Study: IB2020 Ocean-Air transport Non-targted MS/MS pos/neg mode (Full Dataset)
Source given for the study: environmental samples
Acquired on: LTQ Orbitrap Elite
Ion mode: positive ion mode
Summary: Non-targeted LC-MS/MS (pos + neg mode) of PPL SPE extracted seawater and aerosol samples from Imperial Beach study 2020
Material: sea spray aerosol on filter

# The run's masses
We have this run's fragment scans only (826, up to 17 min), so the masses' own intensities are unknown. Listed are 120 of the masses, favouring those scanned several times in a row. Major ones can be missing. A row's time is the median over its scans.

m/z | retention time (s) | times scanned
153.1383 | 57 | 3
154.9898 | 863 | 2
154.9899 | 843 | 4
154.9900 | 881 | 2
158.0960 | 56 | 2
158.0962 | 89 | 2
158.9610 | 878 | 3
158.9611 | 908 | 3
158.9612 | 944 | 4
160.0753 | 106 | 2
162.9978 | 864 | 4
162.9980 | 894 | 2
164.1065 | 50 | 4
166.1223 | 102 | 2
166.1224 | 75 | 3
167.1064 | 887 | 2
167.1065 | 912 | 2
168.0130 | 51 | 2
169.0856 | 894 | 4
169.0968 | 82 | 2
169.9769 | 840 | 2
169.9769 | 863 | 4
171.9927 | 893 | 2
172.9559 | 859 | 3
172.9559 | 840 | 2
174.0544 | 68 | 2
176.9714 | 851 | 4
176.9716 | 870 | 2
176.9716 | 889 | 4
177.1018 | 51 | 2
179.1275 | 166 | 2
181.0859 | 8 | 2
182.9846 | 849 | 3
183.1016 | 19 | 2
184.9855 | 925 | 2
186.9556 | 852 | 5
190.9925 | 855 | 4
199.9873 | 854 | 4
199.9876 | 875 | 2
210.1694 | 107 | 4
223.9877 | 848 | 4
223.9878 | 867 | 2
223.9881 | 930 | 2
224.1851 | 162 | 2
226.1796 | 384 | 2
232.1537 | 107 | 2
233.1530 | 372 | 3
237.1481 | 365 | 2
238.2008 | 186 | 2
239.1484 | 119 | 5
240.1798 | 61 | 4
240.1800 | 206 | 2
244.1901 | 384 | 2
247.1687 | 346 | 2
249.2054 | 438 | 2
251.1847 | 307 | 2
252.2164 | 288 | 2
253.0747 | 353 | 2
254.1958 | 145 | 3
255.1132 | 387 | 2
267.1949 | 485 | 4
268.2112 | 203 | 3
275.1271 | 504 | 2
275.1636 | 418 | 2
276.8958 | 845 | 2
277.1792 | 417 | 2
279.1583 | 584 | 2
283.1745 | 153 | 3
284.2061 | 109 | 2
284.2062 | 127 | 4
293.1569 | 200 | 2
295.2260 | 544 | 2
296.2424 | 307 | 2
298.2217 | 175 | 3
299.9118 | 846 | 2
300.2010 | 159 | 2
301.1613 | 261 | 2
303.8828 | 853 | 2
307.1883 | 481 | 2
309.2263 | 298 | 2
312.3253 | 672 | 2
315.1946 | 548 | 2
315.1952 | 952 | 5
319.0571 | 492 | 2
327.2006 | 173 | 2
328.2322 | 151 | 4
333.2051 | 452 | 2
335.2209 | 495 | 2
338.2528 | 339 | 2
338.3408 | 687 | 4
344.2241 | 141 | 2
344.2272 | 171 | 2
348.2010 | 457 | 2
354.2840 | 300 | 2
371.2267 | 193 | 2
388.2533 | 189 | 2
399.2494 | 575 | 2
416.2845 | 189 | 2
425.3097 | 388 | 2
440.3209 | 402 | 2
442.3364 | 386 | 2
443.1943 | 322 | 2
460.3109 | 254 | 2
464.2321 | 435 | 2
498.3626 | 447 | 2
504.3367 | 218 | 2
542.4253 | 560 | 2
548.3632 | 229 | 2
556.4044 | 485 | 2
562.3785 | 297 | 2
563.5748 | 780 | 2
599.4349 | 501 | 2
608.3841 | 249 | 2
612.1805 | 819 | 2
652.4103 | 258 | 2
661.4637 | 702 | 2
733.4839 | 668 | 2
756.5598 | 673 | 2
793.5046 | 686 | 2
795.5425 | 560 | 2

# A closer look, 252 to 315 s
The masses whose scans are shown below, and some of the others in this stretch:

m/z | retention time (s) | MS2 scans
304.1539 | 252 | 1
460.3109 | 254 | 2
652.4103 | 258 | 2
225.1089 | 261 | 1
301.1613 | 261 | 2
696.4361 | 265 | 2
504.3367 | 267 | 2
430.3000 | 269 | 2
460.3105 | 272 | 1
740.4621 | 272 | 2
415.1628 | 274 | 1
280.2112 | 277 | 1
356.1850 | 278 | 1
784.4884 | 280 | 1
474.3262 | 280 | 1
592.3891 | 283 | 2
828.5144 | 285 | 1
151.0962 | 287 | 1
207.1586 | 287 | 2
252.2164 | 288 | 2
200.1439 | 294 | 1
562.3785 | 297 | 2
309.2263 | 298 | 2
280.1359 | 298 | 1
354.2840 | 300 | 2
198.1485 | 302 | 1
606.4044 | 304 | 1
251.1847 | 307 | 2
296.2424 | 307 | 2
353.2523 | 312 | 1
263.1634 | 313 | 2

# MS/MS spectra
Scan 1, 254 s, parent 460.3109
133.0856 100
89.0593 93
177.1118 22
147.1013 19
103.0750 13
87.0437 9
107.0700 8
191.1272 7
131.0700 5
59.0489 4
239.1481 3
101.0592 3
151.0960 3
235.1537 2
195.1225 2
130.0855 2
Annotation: C20H46NO10+; most likely C20H42O10 as [M+NH4]+. No structure assigned. Estimated probability 0.99. Class: Organooxygen compounds.
Ranked candidates for C20H42O10 [M+NH4]+:
CC(O)COC(C)COCCOCCOCCOCCOCCOCCOCCO (in silico) (0.09)
CC(CO)OCC(C)OCCOCCOCCOCCOCCOCCOCCO (in silico) (0.06)
not listed (0.85)
Peak assignments:
191.1272: C9H19O4+
177.1118: C8H17O4+
147.1013: C7H15O3+
133.0856: C6H13O3+
131.0700: C6H11O3+
107.0700: C4H11O3+
103.0750: C5H11O2+
89.0593: C4H9O2+
87.0437: C4H7O2+

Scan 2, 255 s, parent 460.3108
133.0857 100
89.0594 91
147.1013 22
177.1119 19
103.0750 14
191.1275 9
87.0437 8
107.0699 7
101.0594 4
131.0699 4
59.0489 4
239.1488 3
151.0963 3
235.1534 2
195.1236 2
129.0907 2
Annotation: C20H46NO10+; most likely C20H42O10 as [M+NH4]+. No structure assigned. Estimated probability 0.99. Class: Organooxygen compounds.
Ranked candidates for C20H42O10 [M+NH4]+:
CC(O)COC(C)COCCOCCOCCOCCOCCOCCOCCO (in silico) (0.09)
CC(CO)OCC(C)OCCOCCOCCOCCOCCOCCOCCO (in silico) (0.06)
not listed (0.85)
Peak assignments:
191.1275: C9H19O4+
177.1119: C8H17O4+
147.1013: C7H15O3+
133.0857: C6H13O3+
107.0699: C4H11O3+
103.0750: C5H11O2+
89.0594: C4H9O2+
87.0437: C4H7O2+

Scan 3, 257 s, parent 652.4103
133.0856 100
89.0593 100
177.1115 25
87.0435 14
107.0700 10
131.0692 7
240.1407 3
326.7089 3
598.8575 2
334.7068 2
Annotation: Tentative: HO-PEG14-OH (C28H58O15, [M+NH4]+), OCCOCCOCCOCCOCCOCCOCCOCCOCCOCCOCCOCCOCCOCCO, or a close isomer.
Peak assignments:
177.1115: C8H17O4+
133.0856: C6H13O3+
131.0692: C6H11O3+
89.0593: C4H9O2+
87.0435: C4H7O2+

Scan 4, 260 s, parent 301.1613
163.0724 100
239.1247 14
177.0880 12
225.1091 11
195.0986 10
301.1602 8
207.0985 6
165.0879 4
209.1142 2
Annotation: C11H21N6O4+; most likely C11H20N6O4 as [M+H]+. No structure assigned. Estimated probability 0.94.
Ranked candidates:
COCNc1nc(N(CO)COC)nc(N(CO)COC)n1 as [M+H-H2O]+ (0.18)
COCNc1nc(NC(C)=O)nc(N(COC)COC)n1 as [M+H]+ (0.07)
COCN(CO)c1nc(NCO)nc(N(COC)COC)n1 as [M+H-H2O]+ (0.06)
COCNc1nc(N(C)COC)nc(N(C=O)COC)n1 as [M+H]+ (0.04)
not listed (0.65)
Peak assignments:
301.1602: C11H21N6O4+ precursor
239.1247: C9H15N6O2+ (loss of C2H6O2)
225.1091: C8H13N6O2+ (loss of C3H8O2)
207.0985: C8H11N6O+
195.0986: C7H11N6O+
163.0724: C6H7N6+

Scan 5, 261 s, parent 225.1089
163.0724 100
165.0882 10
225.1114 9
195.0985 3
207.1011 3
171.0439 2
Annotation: Best ion formula, uncertain: C10H18NaO4+. The call may need more than this one scan. Estimated probability 0.58.
Peak assignments:
225.1114: C10H18NaO4+ precursor
165.0882: C8H14NaO2+ (loss of C2H4O2)
163.0724: C8H12NaO2+ (loss of C2H6O2)

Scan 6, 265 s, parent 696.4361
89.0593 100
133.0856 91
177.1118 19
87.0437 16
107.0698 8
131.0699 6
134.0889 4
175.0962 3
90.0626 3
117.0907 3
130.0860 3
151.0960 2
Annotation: [M+NH4]+ of C30H62O16, probably HO-PEG15-OH, OCCOCCOCCOCCOCCOCCOCCOCCOCCOCCOCCOCCOCCOCCOCCO. Estimated probability 0.89. Class: Organooxygen compounds.
Ranked candidates for C30H62O16 [M+NH4]+:
HO-PEG15-OH, OCCOCCOCCOCCOCCOCCOCCOCCOCCOCCOCCOCCOCCOCCOCCO (0.89)
not listed (0.11)
Peak assignments:
177.1118: C8H17O4+ (piece *CCOCCOCCOCCO)
133.0856: C6H13O3+ (piece *CCOCCOCCO)
131.0699: C6H11O3+
107.0698: C4H11O3+ (piece *OCCOCCO)
89.0593: C4H9O2+ (piece *CCOCCO)
87.0437: C4H7O2+

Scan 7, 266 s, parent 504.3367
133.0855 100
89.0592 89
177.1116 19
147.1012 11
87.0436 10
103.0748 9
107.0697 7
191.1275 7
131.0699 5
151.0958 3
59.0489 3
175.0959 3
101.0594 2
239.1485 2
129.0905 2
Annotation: [M+NH4]+ of C22H46O11; best candidate, uncertain: CCOCCOCCOCCOCCOCCOCCOCCOCCOCCOCCO. Estimated probability 0.62. Class: Organooxygen compounds.
Ranked candidates for C22H46O11 [M+NH4]+:
CCOCCOCCOCCOCCOCCOCCOCCOCCOCCOCCO (0.62)
OCCOCCOCCOCCOCCCCOCCOCCOCCOCCOCCO (0.03)
not listed (0.35)
Peak assignments:
191.1275: C9H19O4+
177.1116: C8H17O4+
147.1012: C7H15O3+
133.0855: C6H13O3+
131.0699: C6H11O3+
107.0697: C4H11O3+
103.0748: C5H11O2+
89.0592: C4H9O2+
87.0436: C4H7O2+

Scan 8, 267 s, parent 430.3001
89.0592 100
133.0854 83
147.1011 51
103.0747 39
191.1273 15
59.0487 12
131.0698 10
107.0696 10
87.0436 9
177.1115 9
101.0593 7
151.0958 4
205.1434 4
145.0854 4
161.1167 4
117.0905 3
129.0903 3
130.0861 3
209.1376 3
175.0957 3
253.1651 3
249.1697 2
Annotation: C19H44NO9+; most likely C19H40O9 as [M+NH4]+. No structure assigned. Estimated probability 0.96. Class: Organooxygen compounds.
Peak assignments:
205.1434: C10H21O4+
191.1273: C9H19O4+
177.1115: C8H17O4+
151.0958: C6H15O4+
147.1011: C7H15O3+
145.0854: C7H13O3+
133.0854: C6H13O3+
131.0698: C6H11O3+
107.0696: C4H11O3+
103.0747: C5H11O2+
101.0593: C5H9O2+
89.0592: C4H9O2+
87.0436: C4H7O2+
59.0487: C3H7O+

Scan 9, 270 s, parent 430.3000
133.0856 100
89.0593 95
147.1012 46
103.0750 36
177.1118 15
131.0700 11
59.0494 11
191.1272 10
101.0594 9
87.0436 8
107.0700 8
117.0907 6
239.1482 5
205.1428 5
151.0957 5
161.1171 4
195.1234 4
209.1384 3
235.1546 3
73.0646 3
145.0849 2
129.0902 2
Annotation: C19H44NO9+; most likely C19H40O9 as [M+NH4]+. No structure assigned. Estimated probability 0.96. Class: Organooxygen compounds.
Peak assignments:
239.1482: C10H23O6+
205.1428: C10H21O4+
191.1272: C9H19O4+
177.1118: C8H17O4+
161.1171: C8H17O3+
151.0957: C6H15O4+
147.1012: C7H15O3+
133.0856: C6H13O3+
131.0700: C6H11O3+
117.0907: C6H13O2+
107.0700: C4H11O3+
103.0750: C5H11O2+
101.0594: C5H9O2+
89.0593: C4H9O2+
87.0436: C4H7O2+
59.0494: C3H7O+

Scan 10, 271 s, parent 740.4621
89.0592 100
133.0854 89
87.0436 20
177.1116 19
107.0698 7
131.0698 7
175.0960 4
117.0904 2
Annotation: [M+NH4]+ of C32H66O17, probably HO-PEG16-OH, OCCOCCOCCOCCOCCOCCOCCOCCOCCOCCOCCOCCOCCOCCOCCOCCO. Estimated probability 0.84.
Ranked candidates for C32H66O17 [M+NH4]+:
HO-PEG16-OH, OCCOCCOCCOCCOCCOCCOCCOCCOCCOCCOCCOCCOCCOCCOCCOCCO (0.84)
not listed (0.16)
Peak assignments:
177.1116: C8H17O4+ (piece *CCOCCOCCOCCO)
133.0854: C6H13O3+ (piece *CCOCCOCCO)
131.0698: C6H11O3+
107.0698: C4H11O3+ (piece *OCCOCCO)
89.0592: C4H9O2+ (piece *CCOCCO)
87.0436: C4H7O2+

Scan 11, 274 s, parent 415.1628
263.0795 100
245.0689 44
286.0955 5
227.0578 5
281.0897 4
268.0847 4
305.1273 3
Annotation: Likely metal adduct ion. Estimated probability 0.54.

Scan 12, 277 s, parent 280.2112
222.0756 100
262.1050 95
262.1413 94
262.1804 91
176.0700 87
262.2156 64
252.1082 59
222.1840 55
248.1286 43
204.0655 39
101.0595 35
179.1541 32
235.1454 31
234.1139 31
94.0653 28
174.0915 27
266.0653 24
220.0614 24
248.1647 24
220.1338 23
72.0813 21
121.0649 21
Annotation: Best ion formula, uncertain: C13H30NO5+. The call may need more than this one scan.

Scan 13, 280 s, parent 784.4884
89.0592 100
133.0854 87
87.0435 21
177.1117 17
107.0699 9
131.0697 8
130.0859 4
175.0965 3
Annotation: [M+NH4]+ of C34H70O18, probably HO-PEG17-OH, OCCOCCOCCOCCOCCOCCOCCOCCOCCOCCOCCOCCOCCOCCOCCOCCOCCO. Estimated probability 0.87. Class: Organooxygen compounds.
Ranked candidates for C34H70O18 [M+NH4]+:
HO-PEG17-OH, OCCOCCOCCOCCOCCOCCOCCOCCOCCOCCOCCOCCOCCOCCOCCOCCOCCO (0.87)
not listed (0.13)
Peak assignments:
177.1117: C8H17O4+ (piece *CCOCCOCCOCCO)
133.0854: C6H13O3+ (piece *CCOCCOCCO)
131.0697: C6H11O3+
107.0699: C4H11O3+ (piece *OCCOCCO)
89.0592: C4H9O2+ (piece *CCOCCO)
87.0435: C4H7O2+

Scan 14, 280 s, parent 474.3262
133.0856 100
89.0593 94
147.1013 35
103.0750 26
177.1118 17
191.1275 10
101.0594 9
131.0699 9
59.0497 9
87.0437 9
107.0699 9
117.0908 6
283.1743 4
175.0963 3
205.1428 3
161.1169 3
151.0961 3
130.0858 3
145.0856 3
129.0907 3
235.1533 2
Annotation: C21H48NO10+; most likely C21H44O10 as [M+NH4]+. No structure assigned. Estimated probability 0.98. Class: Organooxygen compounds.
Ranked candidates for C21H44O10 [M+NH4]+:
CCOCCOCCOCCOCCOCCOCCOCCOCCOCCOC (0.12)
not listed (0.88)
Peak assignments:
283.1743: C12H27O7+
191.1275: C9H19O4+
177.1118: C8H17O4+
147.1013: C7H15O3+
133.0856: C6H13O3+
131.0699: C6H11O3+
117.0908: C6H13O2+
107.0699: C4H11O3+
103.0750: C5H11O2+
101.0594: C5H9O2+
89.0593: C4H9O2+
87.0437: C4H7O2+
59.0497: C3H7O+

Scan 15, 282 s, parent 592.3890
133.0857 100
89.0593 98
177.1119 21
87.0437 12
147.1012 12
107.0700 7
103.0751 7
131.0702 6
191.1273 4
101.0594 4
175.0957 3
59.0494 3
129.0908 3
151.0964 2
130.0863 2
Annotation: C26H58NO13+; most likely C26H54O13 as [M+NH4]+. No structure assigned. Estimated probability 0.75. Class: Organooxygen compounds.
Ranked candidates for C26H54O13 [M+NH4]+:
CCOCCOCCOCCOCCOCCOCCOCCOCCOCCOCCOCCOCCO (0.43)
OCCOCCOCCOCCOCCOCCCCOCCOCCOCCOCCOCCOCCO (0.05)
not listed (0.52)
Peak assignments:
191.1273: C9H19O4+
177.1119: C8H17O4+
147.1012: C7H15O3+
133.0857: C6H13O3+
131.0702: C6H11O3+
107.0700: C4H11O3+
103.0751: C5H11O2+
89.0593: C4H9O2+
87.0437: C4H7O2+

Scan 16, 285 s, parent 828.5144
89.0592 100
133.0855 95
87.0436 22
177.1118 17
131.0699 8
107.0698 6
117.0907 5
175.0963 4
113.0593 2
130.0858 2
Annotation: [M+NH4]+ of C36H74O19, probably OCCOCCOCCOCCOCCOCCOCCOCCOCCOCCOCCOCCOCCOCCOCCOCCOCCOCCO. Estimated probability 0.70. Class: Organooxygen compounds.
Ranked candidates for C36H74O19 [M+NH4]+:
OCCOCCOCCOCCOCCOCCOCCOCCOCCOCCOCCOCCOCCOCCOCCOCCOCCOCCO (0.70)
not listed (0.30)
Peak assignments:
177.1118: C8H17O4+ (piece *CCOCCOCCOCCO)
175.0963: C8H15O4+
133.0855: C6H13O3+ (piece *CCOCCOCCO)
131.0699: C6H11O3+
117.0907: C6H13O2+
107.0698: C4H11O3+ (piece *OCCOCCO)
89.0592: C4H9O2+ (piece *CCOCCO)
87.0436: C4H7O2+

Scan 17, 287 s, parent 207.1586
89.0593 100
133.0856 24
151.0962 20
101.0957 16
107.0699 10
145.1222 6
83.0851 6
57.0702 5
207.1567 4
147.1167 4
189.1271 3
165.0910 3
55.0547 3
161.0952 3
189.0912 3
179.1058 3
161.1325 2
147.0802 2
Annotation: [M+H]+ of C10H22O4; best candidate, uncertain: Triethylene glycol monobutyl ether, CCCCOCCOCCOCCO. Estimated probability 0.64. Class: Organooxygen compounds.
Ranked candidates for C10H22O4 [M+H]+:
Triethylene glycol monobutyl ether, CCCCOCCOCCOCCO (0.64)
not listed (0.36)
Peak assignments:
207.1567: C10H23O4+ precursor
151.0962: C6H15O4+ (loss of C4H8)
145.1222: C8H17O2+ (loss of C2H6O2)
133.0856: C6H13O3+ (loss of C4H10O)
107.0699: C4H11O3+
101.0957: C6H13O+
89.0593: C4H9O2+
83.0851: C6H11+
57.0702: C4H9+

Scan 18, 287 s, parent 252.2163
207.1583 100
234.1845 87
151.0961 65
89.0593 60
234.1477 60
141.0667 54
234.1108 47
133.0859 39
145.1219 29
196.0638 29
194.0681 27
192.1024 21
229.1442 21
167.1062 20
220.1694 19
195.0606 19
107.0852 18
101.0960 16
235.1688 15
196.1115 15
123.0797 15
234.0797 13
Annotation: C12H30NO4+; most likely C12H26O4 as [M+NH4]+. No structure assigned.

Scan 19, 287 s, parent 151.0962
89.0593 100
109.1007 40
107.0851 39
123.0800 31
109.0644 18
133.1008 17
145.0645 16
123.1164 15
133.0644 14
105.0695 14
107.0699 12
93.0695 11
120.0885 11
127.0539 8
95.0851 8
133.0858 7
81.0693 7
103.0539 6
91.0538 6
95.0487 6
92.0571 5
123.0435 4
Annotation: The ion is C6H15O4+. May be an in-source fragment.

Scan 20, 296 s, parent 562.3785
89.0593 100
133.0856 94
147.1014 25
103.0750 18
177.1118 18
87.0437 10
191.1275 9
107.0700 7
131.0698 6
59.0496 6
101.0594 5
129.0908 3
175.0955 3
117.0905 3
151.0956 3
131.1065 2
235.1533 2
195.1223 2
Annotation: C25H56NO12+; most likely C25H52O12 as [M+NH4]+. No structure assigned. Estimated probability 0.98. Class: Organooxygen compounds.
Ranked candidates for C25H52O12 [M+NH4]+:
CC(C)OCCOCCOCCOCCOCCOCCOCCOCCOCCOCCOCCO (0.06)
CCOCCOCCOCCOCCOCCOCCOCCOCCOCCOCCOCCOC (0.05)
CC(COCCOCCOCCOCCOCCO)OCC(C)OCC(C)OCCOCCOCCO (in silico) (0.04)
not listed (0.85)
Peak assignments:
191.1275: C9H19O4+
177.1118: C8H17O4+
147.1014: C7H15O3+
133.0856: C6H13O3+
131.0698: C6H11O3+
107.0700: C4H11O3+
103.0750: C5H11O2+
101.0594: C5H9O2+
89.0593: C4H9O2+
87.0437: C4H7O2+
59.0496: C3H7O+

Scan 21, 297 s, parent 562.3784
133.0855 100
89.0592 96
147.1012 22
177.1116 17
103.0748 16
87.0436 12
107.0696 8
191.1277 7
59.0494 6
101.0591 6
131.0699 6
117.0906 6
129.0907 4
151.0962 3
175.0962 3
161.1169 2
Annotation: C25H56NO12+; most likely C25H52O12 as [M+NH4]+. No structure assigned. Estimated probability 0.98.
Ranked candidates for C25H52O12 [M+NH4]+:
CC(C)OCCOCCOCCOCCOCCOCCOCCOCCOCCOCCOCCO (0.06)
CCOCCOCCOCCOCCOCCOCCOCCOCCOCCOCCOCCOC (0.05)
CC(COCCOCCOCCOCCOCCO)OCC(C)OCC(C)OCCOCCOCCO (in silico) (0.04)
not listed (0.85)
Peak assignments:
191.1277: C9H19O4+
177.1116: C8H17O4+
147.1012: C7H15O3+
133.0855: C6H13O3+
131.0699: C6H11O3+
117.0906: C6H13O2+
107.0696: C4H11O3+
103.0748: C5H11O2+
101.0591: C5H9O2+
89.0592: C4H9O2+
87.0436: C4H7O2+
59.0494: C3H7O+

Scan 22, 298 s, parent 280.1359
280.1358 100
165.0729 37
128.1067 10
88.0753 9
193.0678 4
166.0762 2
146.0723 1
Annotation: C15H21NO2S, seen as [M+H]+; assigned to 2-Methyl-4'-(methylthio)-2-morpholinopropiophenone, CSc1ccc(C(=O)C(C)(C)N2CCOCC2)cc1. Estimated probability 1.00. Class: Benzene and substituted derivatives.
Ranked candidates for C15H21NO2S [M+H]+:
2-Methyl-4'-(methylthio)-2-morpholinopropiophenone, CSc1ccc(C(=O)C(C)(C)N2CCOCC2)cc1 (1.00)
not listed (0.00)
Peak assignments:
280.1358: C15H22NO2S+ precursor
193.0678: C11H13OS+ (piece *C(C)(C)C(=O)c1ccc(SC)cc1)
165.0729: C10H13S+
128.1067: C7H14NO+ (piece *C(C)(C)N1CCOCC1)
88.0753: C4H10NO+ (piece *N1CCOCC1)

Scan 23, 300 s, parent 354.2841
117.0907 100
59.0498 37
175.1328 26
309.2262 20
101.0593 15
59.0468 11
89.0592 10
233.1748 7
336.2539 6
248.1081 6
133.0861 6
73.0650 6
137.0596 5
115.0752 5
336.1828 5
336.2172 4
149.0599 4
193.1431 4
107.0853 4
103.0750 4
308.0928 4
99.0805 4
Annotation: C17H40NO6+; most likely C17H36O6 as [M+NH4]+. No structure assigned. Estimated probability 0.91.
Ranked candidates for C17H36O6 [M+NH4]+:
CCOCC(C)OCC(C)OCC(C)OCC(C)OCC(C)O (0.19)
CCOC(C)COC(C)COC(C)COC(C)COC(C)CO (0.14)
not listed (0.67)
Peak assignments:
309.2262: C15H33O6+ (loss of C2H7N)
193.1431: C9H21O4+
175.1328: C9H19O3+
137.0596: C8H9O2+
133.0861: C6H13O3+
117.0907: C6H13O2+
115.0752: C6H11O2+
107.0853: C8H11+
101.0593: C5H9O2+
89.0592: C4H9O2+
73.0650: C4H9O+
59.0498: C3H7O+

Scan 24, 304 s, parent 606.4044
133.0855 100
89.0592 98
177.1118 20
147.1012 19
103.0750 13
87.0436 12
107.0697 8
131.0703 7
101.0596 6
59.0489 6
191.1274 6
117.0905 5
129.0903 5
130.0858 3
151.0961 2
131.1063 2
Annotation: C27H60NO13+; most likely C27H56O13 as [M+NH4]+. No structure assigned. Estimated probability 0.98. Class: Organooxygen compounds.
Peak assignments:
191.1274: C9H19O4+
177.1118: C8H17O4+
147.1012: C7H15O3+
133.0855: C6H13O3+
131.0703: C6H11O3+
129.0903: C7H13O2+
117.0905: C6H13O2+
107.0697: C4H11O3+
103.0750: C5H11O2+
101.0596: C5H9O2+
89.0592: C4H9O2+
87.0436: C4H7O2+
59.0489: C3H7O+

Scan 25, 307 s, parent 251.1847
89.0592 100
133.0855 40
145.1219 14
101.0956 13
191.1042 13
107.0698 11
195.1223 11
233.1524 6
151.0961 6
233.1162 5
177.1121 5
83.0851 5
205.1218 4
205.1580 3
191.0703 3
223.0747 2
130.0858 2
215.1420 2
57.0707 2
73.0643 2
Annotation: Tentative: Tetraethyleneglycol monobutyl ether (C12H26O5, [M+H]+), C(C)CCOCCOCCOCCOCCO, or a close isomer.
Peak assignments:
195.1223: C8H19O5+ (loss of C4H8)
177.1121: C8H17O4+ (loss of C4H10O)
151.0961: C6H15O4+
145.1219: C8H17O2+
133.0855: C6H13O3+
107.0698: C4H11O3+
101.0956: C6H13O+
89.0592: C4H9O2+
83.0851: C6H11+
73.0643: C4H9O+
57.0707: C4H9+

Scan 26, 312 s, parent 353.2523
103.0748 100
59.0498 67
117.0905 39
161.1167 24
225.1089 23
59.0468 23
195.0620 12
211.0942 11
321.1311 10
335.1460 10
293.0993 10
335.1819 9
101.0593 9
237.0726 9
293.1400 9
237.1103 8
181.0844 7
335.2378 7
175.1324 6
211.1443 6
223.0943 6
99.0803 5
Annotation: C17H37O7+; most likely C17H36O7 as [M+H]+. No structure assigned. Estimated probability 0.97. Class: Organooxygen compounds.
Ranked candidates for C17H36O7 [M+H]+:
CC(O)COC(C)COC(C)COC(C)COC(C)COC(C)O (0.09)
CC(O)COC(C)COC(C)COC(C)COC(C)COCCO (in silico) (0.03)
not listed (0.88)
Peak assignments:
181.0844: C10H13O3+
175.1324: C9H19O3+
161.1167: C8H17O3+
117.0905: C6H13O2+
103.0748: C5H11O2+
101.0593: C5H9O2+
99.0803: C6H11O+
59.0498: C3H7O+

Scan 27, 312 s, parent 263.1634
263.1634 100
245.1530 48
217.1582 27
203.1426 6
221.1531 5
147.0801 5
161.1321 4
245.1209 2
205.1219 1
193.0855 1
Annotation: The ion is C16H23O3+. Estimated probability 1.00.
Peak assignments:
263.1634: C16H23O3+ precursor
245.1530: C16H21O2+ (loss of H2O)
221.1531: C14H21O2+ (loss of C2H2O)
217.1582: C15H21O+ (loss of CH2O2)
203.1426: C14H19O+ (loss of C2H4O2)
161.1321: C12H17+
147.0801: C10H11O+

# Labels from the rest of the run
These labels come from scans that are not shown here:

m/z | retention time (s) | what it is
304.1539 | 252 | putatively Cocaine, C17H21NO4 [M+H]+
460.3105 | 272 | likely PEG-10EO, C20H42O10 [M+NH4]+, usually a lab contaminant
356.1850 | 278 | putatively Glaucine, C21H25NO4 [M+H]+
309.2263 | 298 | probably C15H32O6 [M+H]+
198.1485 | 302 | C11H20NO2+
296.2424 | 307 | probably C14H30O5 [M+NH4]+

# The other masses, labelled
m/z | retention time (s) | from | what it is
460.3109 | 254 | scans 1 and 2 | probably C20H42O10 [M+NH4]+
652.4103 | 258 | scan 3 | tentatively HO-PEG14-OH or an isomer, C28H58O15 [M+NH4]+, usually a lab contaminant
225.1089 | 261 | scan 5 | tentatively C10H18NaO4+
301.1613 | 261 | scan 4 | probably C11H20N6O4 [M+H]+
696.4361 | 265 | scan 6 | likely HO-PEG15-OH, C30H62O16 [M+NH4]+, usually a lab contaminant
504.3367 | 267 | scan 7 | tentatively CCOCCOCCOCCOCCOCCOCCOCCOCCOCCOCCO, C22H46O11 [M+NH4]+, usually a lab contaminant
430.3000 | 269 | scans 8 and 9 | probably C19H40O9 [M+NH4]+
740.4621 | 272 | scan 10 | likely HO-PEG16-OH, C32H66O17 [M+NH4]+, usually a lab contaminant
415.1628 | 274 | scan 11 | probably a metal adduct ion
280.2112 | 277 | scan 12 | tentatively C13H30NO5+
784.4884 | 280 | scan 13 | likely HO-PEG17-OH, C34H70O18 [M+NH4]+, usually a lab contaminant
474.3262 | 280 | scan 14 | probably C21H44O10 [M+NH4]+
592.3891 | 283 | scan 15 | probably C26H54O13 [M+NH4]+
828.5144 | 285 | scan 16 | likely OCCOCCOCCOCCOCCOCCOCCOCCOCCOCCOCCOCCOCCOCCOCCOCCOCCOCCO, C36H74O19 [M+NH4]+, usually a lab contaminant
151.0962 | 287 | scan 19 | probably C6H15O4+
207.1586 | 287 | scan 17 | tentatively Triethylene glycol monobutyl ether, C10H22O4 [M+H]+, usually a lab contaminant
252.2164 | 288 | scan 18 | probably C12H26O4 [M+NH4]+
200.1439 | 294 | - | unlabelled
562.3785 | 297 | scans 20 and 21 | probably C25H52O12 [M+NH4]+
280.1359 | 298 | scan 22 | 2-Methyl-4'-(methylthio)-2-morpholinopropiophenone, C15H21NO2S [M+H]+, usually a lab contaminant
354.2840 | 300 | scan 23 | probably C17H36O6 [M+NH4]+
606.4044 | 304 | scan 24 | probably C27H56O13 [M+NH4]+
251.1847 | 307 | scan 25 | tentatively Tetraethyleneglycol monobutyl ether or an isomer, C12H26O5 [M+H]+, usually a lab contaminant
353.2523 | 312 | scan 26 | probably C17H36O7 [M+H]+
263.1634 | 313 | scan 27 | C16H23O3+